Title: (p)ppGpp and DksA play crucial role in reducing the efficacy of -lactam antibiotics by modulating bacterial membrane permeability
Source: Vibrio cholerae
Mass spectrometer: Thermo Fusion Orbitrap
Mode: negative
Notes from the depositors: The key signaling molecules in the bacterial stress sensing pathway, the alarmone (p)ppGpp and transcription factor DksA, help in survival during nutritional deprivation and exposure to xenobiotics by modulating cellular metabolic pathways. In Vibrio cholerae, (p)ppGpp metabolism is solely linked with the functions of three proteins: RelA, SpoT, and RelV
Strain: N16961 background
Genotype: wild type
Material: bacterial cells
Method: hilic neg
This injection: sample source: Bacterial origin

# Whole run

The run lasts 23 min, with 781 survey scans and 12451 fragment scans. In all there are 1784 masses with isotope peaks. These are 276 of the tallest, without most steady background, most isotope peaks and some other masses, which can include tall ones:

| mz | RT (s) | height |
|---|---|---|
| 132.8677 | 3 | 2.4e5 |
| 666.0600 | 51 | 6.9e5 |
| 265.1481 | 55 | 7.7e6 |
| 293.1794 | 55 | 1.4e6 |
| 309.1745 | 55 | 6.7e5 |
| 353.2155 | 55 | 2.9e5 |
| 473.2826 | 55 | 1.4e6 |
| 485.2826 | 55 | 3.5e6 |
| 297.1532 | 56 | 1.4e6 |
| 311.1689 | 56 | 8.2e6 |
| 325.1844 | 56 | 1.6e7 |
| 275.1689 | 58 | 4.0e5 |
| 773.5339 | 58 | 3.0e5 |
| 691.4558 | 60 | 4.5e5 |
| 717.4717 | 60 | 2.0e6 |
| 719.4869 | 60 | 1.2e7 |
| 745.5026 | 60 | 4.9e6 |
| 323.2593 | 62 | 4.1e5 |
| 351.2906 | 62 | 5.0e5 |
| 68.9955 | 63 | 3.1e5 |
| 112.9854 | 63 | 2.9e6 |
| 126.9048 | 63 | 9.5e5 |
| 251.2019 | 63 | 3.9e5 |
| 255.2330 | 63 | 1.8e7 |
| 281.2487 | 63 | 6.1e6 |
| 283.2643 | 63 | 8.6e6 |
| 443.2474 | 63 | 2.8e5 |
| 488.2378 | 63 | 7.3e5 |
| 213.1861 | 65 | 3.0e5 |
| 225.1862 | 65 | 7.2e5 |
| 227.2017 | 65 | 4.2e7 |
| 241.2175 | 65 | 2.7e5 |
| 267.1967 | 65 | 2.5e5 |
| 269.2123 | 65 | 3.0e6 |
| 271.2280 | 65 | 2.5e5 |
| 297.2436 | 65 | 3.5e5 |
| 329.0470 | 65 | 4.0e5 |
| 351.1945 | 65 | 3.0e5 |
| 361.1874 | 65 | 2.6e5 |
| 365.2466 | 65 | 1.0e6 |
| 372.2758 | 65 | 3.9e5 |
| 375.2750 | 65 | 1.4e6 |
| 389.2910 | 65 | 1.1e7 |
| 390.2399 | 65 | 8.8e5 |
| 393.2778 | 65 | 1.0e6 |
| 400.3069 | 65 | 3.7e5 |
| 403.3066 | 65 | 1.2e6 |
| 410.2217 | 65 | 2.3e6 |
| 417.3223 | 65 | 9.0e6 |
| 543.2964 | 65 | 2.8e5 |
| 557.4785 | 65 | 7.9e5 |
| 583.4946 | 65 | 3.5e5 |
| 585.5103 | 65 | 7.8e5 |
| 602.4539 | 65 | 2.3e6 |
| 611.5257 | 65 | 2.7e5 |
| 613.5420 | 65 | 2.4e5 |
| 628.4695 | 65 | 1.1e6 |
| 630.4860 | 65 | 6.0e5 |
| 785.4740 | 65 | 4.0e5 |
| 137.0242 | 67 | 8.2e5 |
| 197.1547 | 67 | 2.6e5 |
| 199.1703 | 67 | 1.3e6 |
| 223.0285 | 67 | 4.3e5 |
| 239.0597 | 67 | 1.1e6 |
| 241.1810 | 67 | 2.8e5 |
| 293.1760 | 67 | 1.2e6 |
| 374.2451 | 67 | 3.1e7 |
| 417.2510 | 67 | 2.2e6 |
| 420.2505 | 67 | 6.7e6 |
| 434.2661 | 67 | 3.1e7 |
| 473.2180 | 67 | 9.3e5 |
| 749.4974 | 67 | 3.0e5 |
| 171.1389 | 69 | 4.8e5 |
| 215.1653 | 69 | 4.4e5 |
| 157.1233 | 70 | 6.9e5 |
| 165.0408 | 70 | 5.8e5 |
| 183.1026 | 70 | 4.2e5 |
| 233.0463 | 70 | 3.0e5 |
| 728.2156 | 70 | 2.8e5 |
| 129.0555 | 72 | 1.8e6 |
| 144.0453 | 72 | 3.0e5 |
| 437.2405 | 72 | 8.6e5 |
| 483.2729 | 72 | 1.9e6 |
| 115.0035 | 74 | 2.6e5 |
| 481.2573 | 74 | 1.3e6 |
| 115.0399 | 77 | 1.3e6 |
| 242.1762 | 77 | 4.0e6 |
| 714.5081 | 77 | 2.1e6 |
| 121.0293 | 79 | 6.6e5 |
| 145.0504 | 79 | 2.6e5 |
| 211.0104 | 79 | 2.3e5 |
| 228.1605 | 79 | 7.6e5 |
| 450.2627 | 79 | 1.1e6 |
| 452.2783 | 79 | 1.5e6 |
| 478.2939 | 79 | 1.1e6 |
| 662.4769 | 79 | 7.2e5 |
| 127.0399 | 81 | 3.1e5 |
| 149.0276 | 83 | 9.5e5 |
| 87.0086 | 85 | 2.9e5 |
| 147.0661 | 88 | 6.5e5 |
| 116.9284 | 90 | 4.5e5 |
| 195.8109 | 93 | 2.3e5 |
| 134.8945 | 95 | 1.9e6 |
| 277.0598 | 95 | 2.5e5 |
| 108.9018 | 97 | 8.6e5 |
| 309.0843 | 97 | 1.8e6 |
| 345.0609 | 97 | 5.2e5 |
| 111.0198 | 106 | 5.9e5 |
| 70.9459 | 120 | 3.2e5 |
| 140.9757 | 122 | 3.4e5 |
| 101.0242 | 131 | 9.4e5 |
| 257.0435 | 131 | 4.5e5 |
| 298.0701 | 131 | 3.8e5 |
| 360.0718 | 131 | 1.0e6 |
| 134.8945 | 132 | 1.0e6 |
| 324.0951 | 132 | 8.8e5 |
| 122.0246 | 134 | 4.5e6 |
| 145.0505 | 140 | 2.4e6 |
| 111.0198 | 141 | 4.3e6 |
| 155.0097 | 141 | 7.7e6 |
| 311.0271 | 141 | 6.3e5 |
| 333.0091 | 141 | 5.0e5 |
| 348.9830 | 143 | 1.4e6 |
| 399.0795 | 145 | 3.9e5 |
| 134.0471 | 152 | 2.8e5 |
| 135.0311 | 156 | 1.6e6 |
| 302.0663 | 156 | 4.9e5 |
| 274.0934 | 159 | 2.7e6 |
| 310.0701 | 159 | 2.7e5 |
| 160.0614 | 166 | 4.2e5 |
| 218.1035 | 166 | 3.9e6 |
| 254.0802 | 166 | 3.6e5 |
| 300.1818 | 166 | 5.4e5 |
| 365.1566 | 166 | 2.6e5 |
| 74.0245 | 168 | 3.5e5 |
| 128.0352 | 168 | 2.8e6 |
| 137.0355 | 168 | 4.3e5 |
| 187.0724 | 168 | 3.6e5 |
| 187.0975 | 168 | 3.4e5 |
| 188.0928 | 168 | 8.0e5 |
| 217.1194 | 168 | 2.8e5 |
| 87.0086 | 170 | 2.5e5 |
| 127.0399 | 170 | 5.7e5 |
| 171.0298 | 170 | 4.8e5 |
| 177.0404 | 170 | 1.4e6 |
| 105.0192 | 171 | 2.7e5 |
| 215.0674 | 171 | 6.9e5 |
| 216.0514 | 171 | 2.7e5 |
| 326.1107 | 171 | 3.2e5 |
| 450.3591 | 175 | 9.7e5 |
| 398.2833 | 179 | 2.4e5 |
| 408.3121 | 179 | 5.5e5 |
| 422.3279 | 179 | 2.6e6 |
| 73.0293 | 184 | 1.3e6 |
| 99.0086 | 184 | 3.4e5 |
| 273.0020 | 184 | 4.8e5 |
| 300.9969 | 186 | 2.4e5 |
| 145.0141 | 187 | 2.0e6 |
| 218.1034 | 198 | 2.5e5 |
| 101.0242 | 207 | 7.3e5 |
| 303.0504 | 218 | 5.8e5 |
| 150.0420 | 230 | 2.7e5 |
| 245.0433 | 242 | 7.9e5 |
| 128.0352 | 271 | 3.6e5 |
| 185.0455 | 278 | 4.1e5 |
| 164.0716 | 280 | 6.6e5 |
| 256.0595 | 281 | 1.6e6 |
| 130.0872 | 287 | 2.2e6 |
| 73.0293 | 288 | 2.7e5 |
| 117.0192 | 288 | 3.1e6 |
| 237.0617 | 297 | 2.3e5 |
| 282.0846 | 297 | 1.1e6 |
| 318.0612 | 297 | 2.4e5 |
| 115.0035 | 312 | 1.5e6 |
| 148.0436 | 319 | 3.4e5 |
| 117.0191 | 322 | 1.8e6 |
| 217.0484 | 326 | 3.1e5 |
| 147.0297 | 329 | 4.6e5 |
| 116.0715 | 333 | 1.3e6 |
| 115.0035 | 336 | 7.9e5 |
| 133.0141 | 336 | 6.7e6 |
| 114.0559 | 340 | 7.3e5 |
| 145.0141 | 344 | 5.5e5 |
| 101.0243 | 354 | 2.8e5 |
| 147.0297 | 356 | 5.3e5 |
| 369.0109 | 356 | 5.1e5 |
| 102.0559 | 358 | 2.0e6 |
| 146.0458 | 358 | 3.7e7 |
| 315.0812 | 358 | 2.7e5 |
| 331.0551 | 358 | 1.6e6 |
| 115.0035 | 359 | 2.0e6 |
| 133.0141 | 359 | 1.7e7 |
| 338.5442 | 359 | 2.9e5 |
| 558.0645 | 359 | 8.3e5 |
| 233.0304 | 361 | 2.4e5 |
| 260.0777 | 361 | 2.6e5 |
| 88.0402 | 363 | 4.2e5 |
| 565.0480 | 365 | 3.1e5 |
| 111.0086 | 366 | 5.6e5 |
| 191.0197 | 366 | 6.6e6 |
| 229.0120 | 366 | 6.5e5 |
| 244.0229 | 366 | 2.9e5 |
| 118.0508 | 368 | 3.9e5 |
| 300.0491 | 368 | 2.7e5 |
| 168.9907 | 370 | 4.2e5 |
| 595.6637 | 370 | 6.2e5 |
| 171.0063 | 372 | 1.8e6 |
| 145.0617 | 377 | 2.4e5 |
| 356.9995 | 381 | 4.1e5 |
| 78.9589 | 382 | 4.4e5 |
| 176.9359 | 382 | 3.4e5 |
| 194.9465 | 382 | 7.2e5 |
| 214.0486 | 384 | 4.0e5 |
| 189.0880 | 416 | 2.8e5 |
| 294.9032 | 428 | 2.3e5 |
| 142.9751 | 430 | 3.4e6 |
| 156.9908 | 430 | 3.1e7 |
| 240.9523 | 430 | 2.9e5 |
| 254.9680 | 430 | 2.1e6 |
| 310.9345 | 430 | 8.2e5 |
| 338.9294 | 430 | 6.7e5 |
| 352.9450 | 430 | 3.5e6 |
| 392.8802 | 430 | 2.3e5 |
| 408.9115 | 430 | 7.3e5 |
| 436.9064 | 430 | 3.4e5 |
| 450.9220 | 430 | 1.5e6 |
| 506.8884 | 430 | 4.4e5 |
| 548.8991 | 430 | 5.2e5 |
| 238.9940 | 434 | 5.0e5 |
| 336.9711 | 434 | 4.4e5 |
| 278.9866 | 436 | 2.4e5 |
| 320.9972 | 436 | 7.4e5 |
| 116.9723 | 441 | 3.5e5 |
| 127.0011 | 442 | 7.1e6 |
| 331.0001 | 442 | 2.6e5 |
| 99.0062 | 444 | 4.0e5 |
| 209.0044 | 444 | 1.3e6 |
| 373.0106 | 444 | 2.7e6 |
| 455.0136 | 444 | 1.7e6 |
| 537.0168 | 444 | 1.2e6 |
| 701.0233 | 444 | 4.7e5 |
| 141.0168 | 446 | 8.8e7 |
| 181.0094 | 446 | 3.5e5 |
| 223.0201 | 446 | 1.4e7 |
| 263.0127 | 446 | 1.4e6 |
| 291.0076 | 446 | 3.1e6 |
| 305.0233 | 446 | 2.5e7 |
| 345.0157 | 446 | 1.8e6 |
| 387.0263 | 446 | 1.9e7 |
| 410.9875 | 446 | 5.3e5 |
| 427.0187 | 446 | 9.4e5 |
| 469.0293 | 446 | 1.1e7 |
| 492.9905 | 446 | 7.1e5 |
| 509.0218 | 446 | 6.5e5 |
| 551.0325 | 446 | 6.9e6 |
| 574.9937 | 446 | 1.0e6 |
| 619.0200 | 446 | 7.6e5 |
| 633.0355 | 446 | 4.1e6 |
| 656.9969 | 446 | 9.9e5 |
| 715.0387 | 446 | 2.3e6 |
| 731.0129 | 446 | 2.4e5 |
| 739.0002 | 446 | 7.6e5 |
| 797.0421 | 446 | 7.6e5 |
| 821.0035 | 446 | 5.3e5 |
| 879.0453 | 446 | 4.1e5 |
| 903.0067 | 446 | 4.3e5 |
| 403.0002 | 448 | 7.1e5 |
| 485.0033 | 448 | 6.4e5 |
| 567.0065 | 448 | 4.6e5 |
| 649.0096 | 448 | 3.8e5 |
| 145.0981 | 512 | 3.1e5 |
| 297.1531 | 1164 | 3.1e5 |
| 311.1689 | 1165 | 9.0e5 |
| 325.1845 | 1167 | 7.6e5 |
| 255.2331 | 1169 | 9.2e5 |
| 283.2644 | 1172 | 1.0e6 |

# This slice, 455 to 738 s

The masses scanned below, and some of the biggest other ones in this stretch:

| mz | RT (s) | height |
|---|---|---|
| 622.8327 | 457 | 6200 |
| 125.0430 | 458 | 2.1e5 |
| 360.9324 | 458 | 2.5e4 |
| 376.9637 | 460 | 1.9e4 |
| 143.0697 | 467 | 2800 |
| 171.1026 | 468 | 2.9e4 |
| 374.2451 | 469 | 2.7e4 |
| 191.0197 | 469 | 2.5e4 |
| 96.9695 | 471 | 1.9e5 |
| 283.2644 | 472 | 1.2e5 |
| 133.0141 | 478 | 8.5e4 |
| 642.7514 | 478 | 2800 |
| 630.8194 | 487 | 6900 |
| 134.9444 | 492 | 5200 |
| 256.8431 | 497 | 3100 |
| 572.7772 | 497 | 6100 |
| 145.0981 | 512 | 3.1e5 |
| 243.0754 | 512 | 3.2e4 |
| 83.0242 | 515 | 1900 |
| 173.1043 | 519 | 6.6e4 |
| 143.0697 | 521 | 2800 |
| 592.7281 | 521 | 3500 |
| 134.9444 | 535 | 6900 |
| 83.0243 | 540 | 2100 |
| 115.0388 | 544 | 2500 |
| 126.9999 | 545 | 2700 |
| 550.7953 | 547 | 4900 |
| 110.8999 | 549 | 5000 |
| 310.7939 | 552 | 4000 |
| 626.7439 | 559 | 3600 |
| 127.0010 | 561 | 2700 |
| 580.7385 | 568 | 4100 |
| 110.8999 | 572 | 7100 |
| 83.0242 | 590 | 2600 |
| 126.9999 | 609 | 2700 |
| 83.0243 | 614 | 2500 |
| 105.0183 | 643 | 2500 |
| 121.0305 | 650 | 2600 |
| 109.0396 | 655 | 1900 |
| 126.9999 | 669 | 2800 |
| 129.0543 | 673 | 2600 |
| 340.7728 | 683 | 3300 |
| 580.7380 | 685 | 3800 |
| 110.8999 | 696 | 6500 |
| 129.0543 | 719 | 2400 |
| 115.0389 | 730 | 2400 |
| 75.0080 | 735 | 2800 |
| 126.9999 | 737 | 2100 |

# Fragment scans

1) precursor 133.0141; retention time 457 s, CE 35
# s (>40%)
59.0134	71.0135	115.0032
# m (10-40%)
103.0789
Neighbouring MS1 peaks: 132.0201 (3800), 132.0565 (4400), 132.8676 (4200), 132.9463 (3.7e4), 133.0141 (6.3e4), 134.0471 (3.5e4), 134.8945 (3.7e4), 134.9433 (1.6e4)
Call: Ion formula C4H5O5-; adduct and structure open. Estimated probability 1.00.
Fragment ions:
59.0134 C2H3O2- loss of C2H2O3
71.0135 C3H3O2- loss of CH2O3
115.0032 C4H3O4- loss of H2O

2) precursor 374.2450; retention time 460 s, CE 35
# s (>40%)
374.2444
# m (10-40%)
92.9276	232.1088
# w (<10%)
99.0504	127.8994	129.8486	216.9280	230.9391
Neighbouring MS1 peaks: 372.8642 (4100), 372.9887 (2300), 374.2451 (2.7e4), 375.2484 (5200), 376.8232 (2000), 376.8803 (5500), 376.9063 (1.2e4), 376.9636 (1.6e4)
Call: Best ion formula, uncertain: C21H32N3O3-. Another ion of the same compound would help confirm this.

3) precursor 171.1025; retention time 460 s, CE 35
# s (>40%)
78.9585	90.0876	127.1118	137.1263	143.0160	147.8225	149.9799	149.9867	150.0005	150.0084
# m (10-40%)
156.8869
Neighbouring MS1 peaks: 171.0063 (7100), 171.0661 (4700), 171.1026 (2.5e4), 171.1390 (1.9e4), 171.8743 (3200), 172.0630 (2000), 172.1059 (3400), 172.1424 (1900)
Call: Best ion formula, uncertain: C9H15O3-. This scan alone may not settle the call. Some main peaks are unassigned, so the spectrum may be mixed. The spectrum may be mixed.

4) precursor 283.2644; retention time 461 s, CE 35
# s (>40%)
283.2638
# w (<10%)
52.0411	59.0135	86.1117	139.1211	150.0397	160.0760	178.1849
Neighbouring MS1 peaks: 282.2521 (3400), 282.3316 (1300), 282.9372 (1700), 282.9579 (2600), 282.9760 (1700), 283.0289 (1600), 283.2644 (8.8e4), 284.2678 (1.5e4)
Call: Ion formula C18H35O2-; adduct and structure open.

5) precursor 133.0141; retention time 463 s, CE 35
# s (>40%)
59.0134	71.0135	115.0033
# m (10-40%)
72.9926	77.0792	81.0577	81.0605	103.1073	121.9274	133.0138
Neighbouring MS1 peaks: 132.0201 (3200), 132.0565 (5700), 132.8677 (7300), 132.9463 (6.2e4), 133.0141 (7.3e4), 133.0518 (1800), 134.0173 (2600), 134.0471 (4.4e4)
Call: Ion formula C4H5O5-; adduct and structure open. Estimated probability 1.00.
Fragment ions:
59.0134 C2H3O2- loss of C2H2O3
71.0135 C3H3O2- loss of CH2O3
72.9926 C2HO3- loss of C2H4O2
115.0033 C4H3O4- loss of H2O
133.0138 C4H5O5- (precursor)

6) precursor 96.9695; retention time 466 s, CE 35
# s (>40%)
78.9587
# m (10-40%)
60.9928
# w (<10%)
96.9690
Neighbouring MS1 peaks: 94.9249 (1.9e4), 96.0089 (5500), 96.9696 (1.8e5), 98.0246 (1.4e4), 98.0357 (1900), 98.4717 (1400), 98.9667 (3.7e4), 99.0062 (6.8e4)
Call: Ion formula H2O4P-; adduct and structure open. Possibly formed in the source. Estimated probability 0.97.
Fragment ions:
78.9587 O3P- loss of H2O
96.9690 H2O4P- (precursor)

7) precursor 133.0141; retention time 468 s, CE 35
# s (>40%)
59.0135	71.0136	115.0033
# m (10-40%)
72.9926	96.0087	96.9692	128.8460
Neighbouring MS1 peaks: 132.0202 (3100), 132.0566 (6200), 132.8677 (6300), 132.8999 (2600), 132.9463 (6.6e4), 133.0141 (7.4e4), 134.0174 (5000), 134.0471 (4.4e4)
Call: Ion formula C4H5O5-; adduct and structure open. Estimated probability 1.00.
Fragment ions:
59.0135 C2H3O2- loss of C2H2O3
71.0136 C3H3O2- loss of CH2O3
72.9926 C2HO3- loss of C2H4O2
115.0033 C4H3O4- loss of H2O

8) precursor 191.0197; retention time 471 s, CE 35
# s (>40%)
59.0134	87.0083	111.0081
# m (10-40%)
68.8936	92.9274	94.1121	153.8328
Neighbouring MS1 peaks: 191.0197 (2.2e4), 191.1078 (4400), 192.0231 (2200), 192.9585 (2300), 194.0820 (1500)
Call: Ion formula C6H7O7-; adduct and structure open. Estimated probability 1.00.
Fragment ions:
59.0134 C2H3O2-
87.0083 C3H3O3-
111.0081 C5H3O3- loss of CH4O4

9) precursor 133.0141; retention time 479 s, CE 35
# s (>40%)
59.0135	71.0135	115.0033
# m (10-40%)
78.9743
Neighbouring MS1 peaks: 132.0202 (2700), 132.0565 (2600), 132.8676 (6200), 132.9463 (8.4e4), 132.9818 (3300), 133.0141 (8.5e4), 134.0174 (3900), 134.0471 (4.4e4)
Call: Ion formula C4H5O5-; adduct and structure open. Estimated probability 1.00.
Fragment ions:
59.0135 C2H3O2- loss of C2H2O3
71.0135 C3H3O2- loss of CH2O3
115.0033 C4H3O4- loss of H2O

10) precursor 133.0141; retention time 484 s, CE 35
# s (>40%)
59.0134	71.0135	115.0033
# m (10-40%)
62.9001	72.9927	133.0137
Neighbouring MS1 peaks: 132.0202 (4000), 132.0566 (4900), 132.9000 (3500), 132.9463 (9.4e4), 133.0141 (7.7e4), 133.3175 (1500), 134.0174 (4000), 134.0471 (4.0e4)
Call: Ion formula C4H5O5-; adduct and structure open. Estimated probability 1.00.
Fragment ions:
59.0134 C2H3O2- loss of C2H2O3
71.0135 C3H3O2- loss of CH2O3
72.9927 C2HO3- loss of C2H4O2
115.0033 C4H3O4- loss of H2O
133.0137 C4H5O5- (precursor)

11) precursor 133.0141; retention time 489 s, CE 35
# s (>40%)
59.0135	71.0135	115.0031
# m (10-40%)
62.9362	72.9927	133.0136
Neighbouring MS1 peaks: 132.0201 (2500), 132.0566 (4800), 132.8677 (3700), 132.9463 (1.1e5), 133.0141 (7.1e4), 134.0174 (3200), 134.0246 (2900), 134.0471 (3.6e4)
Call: Ion formula C4H5O5-; adduct and structure open. Estimated probability 1.00.
Fragment ions:
59.0135 C2H3O2- loss of C2H2O3
71.0135 C3H3O2- loss of CH2O3
72.9927 C2HO3- loss of C2H4O2
115.0031 C4H3O4- loss of H2O
133.0136 C4H5O5- (precursor)

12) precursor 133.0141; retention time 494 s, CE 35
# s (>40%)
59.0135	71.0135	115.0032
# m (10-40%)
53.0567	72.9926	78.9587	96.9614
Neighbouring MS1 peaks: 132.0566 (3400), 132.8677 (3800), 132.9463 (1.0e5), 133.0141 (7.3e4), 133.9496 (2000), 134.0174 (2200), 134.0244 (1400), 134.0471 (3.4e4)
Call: Ion formula C4H5O5-; adduct and structure open. Estimated probability 1.00.
Fragment ions:
59.0135 C2H3O2- loss of C2H2O3
71.0135 C3H3O2- loss of CH2O3
72.9926 C2HO3- loss of C2H4O2
115.0032 C4H3O4- loss of H2O

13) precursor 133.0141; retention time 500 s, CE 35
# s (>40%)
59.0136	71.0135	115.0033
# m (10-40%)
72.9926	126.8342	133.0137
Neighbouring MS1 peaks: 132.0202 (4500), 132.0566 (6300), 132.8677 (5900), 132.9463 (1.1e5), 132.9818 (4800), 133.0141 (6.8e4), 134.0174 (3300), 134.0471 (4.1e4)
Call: Ion formula C4H5O5-; adduct and structure open. Estimated probability 1.00.
Fragment ions:
59.0136 C2H3O2- loss of C2H2O3
71.0135 C3H3O2- loss of CH2O3
72.9926 C2HO3- loss of C2H4O2
115.0033 C4H3O4- loss of H2O
133.0137 C4H5O5- (precursor)

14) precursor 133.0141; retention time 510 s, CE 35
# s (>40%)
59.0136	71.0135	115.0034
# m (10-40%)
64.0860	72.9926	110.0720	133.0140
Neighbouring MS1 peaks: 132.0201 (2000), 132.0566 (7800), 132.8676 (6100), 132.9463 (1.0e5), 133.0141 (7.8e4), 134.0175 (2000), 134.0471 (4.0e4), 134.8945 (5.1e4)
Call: Ion formula C4H5O5-; adduct and structure open. Estimated probability 1.00.
Fragment ions:
59.0136 C2H3O2- loss of C2H2O3
71.0135 C3H3O2- loss of CH2O3
72.9926 C2HO3- loss of C2H4O2
115.0034 C4H3O4- loss of H2O
133.0140 C4H5O5- (precursor)

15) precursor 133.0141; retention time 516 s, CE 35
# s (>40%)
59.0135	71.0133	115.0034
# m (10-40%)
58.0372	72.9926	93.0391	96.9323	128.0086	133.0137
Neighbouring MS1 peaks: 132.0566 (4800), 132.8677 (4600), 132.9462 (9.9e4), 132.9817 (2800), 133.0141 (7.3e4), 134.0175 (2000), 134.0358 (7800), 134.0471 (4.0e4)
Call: Ion formula C4H5O5-; adduct and structure open. Estimated probability 1.00.
Fragment ions:
59.0135 C2H3O2- loss of C2H2O3
71.0133 C3H3O2- loss of CH2O3
72.9926 C2HO3- loss of C2H4O2
115.0034 C4H3O4- loss of H2O
133.0137 C4H5O5- (precursor)

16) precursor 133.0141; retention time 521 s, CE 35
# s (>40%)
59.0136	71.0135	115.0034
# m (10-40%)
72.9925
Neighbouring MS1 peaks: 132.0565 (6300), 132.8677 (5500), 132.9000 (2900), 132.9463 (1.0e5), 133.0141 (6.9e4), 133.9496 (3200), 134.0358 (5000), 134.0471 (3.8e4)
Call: Ion formula C4H5O5-; adduct and structure open. Estimated probability 1.00.
Fragment ions:
59.0136 C2H3O2- loss of C2H2O3
71.0135 C3H3O2- loss of CH2O3
72.9925 C2HO3- loss of C2H4O2
115.0034 C4H3O4- loss of H2O

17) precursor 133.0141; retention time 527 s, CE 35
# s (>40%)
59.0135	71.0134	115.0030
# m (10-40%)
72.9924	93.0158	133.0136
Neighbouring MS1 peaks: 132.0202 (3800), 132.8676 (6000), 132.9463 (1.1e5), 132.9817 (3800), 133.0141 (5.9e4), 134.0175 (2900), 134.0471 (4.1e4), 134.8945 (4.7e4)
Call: Ion formula C4H5O5-; adduct and structure open. Estimated probability 1.00.
Fragment ions:
59.0135 C2H3O2- loss of C2H2O3
71.0134 C3H3O2- loss of CH2O3
72.9924 C2HO3- loss of C2H4O2
115.0030 C4H3O4- loss of H2O
133.0136 C4H5O5- (precursor)

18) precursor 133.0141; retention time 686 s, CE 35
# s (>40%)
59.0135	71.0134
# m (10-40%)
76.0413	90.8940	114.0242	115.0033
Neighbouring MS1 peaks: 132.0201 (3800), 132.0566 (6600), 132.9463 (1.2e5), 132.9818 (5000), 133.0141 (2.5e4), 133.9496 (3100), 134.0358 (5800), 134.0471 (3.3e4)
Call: Ion formula C4H5O5-; adduct and structure open. Estimated probability 1.00.
Fragment ions:
59.0135 C2H3O2- loss of C2H2O3
71.0134 C3H3O2- loss of CH2O3
115.0033 C4H3O4- loss of H2O

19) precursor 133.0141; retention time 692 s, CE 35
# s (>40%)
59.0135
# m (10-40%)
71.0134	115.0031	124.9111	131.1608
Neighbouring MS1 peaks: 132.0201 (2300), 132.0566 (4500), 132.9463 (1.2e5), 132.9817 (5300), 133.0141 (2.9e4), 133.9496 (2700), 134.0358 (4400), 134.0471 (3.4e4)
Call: Ion formula C4H5O5-; adduct and structure open. Estimated probability 1.00.
Fragment ions:
59.0135 C2H3O2- loss of C2H2O3
71.0134 C3H3O2- loss of CH2O3
115.0031 C4H3O4- loss of H2O

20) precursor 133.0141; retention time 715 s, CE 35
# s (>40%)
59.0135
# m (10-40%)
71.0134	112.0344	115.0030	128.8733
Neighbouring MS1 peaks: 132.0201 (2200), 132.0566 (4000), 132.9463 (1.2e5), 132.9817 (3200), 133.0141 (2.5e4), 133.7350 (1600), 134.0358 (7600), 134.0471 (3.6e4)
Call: Ion formula C4H5O5-; adduct and structure open. Estimated probability 1.00.
Fragment ions:
59.0135 C2H3O2- loss of C2H2O3
71.0134 C3H3O2- loss of CH2O3
115.0030 C4H3O4- loss of H2O

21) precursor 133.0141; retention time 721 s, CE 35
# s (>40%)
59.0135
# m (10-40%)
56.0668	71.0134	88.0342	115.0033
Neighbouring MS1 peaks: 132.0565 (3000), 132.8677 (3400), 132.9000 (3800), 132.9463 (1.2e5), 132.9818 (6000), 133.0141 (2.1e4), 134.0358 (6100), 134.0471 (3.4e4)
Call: Ion formula C4H5O5-; adduct and structure open. Estimated probability 0.99.
Fragment ions:
59.0135 C2H3O2- loss of C2H2O3
71.0134 C3H3O2- loss of CH2O3
115.0033 C4H3O4- loss of H2O

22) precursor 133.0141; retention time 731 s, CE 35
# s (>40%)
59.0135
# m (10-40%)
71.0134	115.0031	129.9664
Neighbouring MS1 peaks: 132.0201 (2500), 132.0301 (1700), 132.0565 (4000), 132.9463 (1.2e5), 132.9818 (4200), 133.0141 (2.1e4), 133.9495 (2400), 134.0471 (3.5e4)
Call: Ion formula C4H5O5-; adduct and structure open. Estimated probability 1.00.
Fragment ions:
59.0135 C2H3O2- loss of C2H2O3
71.0134 C3H3O2- loss of CH2O3
115.0031 C4H3O4- loss of H2O

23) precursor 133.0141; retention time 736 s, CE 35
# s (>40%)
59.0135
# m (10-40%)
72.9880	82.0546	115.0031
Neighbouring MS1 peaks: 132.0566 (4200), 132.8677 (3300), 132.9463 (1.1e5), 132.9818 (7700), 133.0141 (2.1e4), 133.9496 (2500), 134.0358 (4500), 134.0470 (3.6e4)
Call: Ion formula C4H5O5-; adduct and structure open. Estimated probability 0.99.
Fragment ions:
59.0135 C2H3O2- loss of C2H2O3
115.0031 C4H3O4- loss of H2O

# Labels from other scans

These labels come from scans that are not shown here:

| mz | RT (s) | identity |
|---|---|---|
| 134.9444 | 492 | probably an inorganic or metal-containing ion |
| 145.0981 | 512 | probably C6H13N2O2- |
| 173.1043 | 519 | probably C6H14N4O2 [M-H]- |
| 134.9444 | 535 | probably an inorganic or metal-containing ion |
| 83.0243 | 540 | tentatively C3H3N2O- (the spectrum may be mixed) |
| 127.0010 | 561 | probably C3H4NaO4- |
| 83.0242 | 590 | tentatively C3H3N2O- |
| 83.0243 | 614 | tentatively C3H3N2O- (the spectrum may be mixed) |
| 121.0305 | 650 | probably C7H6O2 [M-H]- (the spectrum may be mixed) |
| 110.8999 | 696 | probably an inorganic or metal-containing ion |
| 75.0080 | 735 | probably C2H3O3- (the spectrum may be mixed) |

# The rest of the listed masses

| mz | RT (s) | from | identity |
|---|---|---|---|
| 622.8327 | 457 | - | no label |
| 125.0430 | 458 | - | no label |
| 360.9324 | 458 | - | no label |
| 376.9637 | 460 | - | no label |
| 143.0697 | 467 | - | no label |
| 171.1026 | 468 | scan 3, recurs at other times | tentatively C9H15O3- (the spectrum may be mixed) (perhaps background, or a peak's tail) |
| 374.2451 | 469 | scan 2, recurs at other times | tentatively C21H32N3O3- (perhaps background, or a peak's tail) |
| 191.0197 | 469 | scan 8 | C6H7O7- |
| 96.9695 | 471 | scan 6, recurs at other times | probably H2O4P- (perhaps background, or a peak's tail) |
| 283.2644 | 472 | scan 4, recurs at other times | probably C18H35O2- (perhaps background, or a peak's tail) |
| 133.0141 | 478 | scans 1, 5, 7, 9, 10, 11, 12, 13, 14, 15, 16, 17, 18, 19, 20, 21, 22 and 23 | C4H5O5- |
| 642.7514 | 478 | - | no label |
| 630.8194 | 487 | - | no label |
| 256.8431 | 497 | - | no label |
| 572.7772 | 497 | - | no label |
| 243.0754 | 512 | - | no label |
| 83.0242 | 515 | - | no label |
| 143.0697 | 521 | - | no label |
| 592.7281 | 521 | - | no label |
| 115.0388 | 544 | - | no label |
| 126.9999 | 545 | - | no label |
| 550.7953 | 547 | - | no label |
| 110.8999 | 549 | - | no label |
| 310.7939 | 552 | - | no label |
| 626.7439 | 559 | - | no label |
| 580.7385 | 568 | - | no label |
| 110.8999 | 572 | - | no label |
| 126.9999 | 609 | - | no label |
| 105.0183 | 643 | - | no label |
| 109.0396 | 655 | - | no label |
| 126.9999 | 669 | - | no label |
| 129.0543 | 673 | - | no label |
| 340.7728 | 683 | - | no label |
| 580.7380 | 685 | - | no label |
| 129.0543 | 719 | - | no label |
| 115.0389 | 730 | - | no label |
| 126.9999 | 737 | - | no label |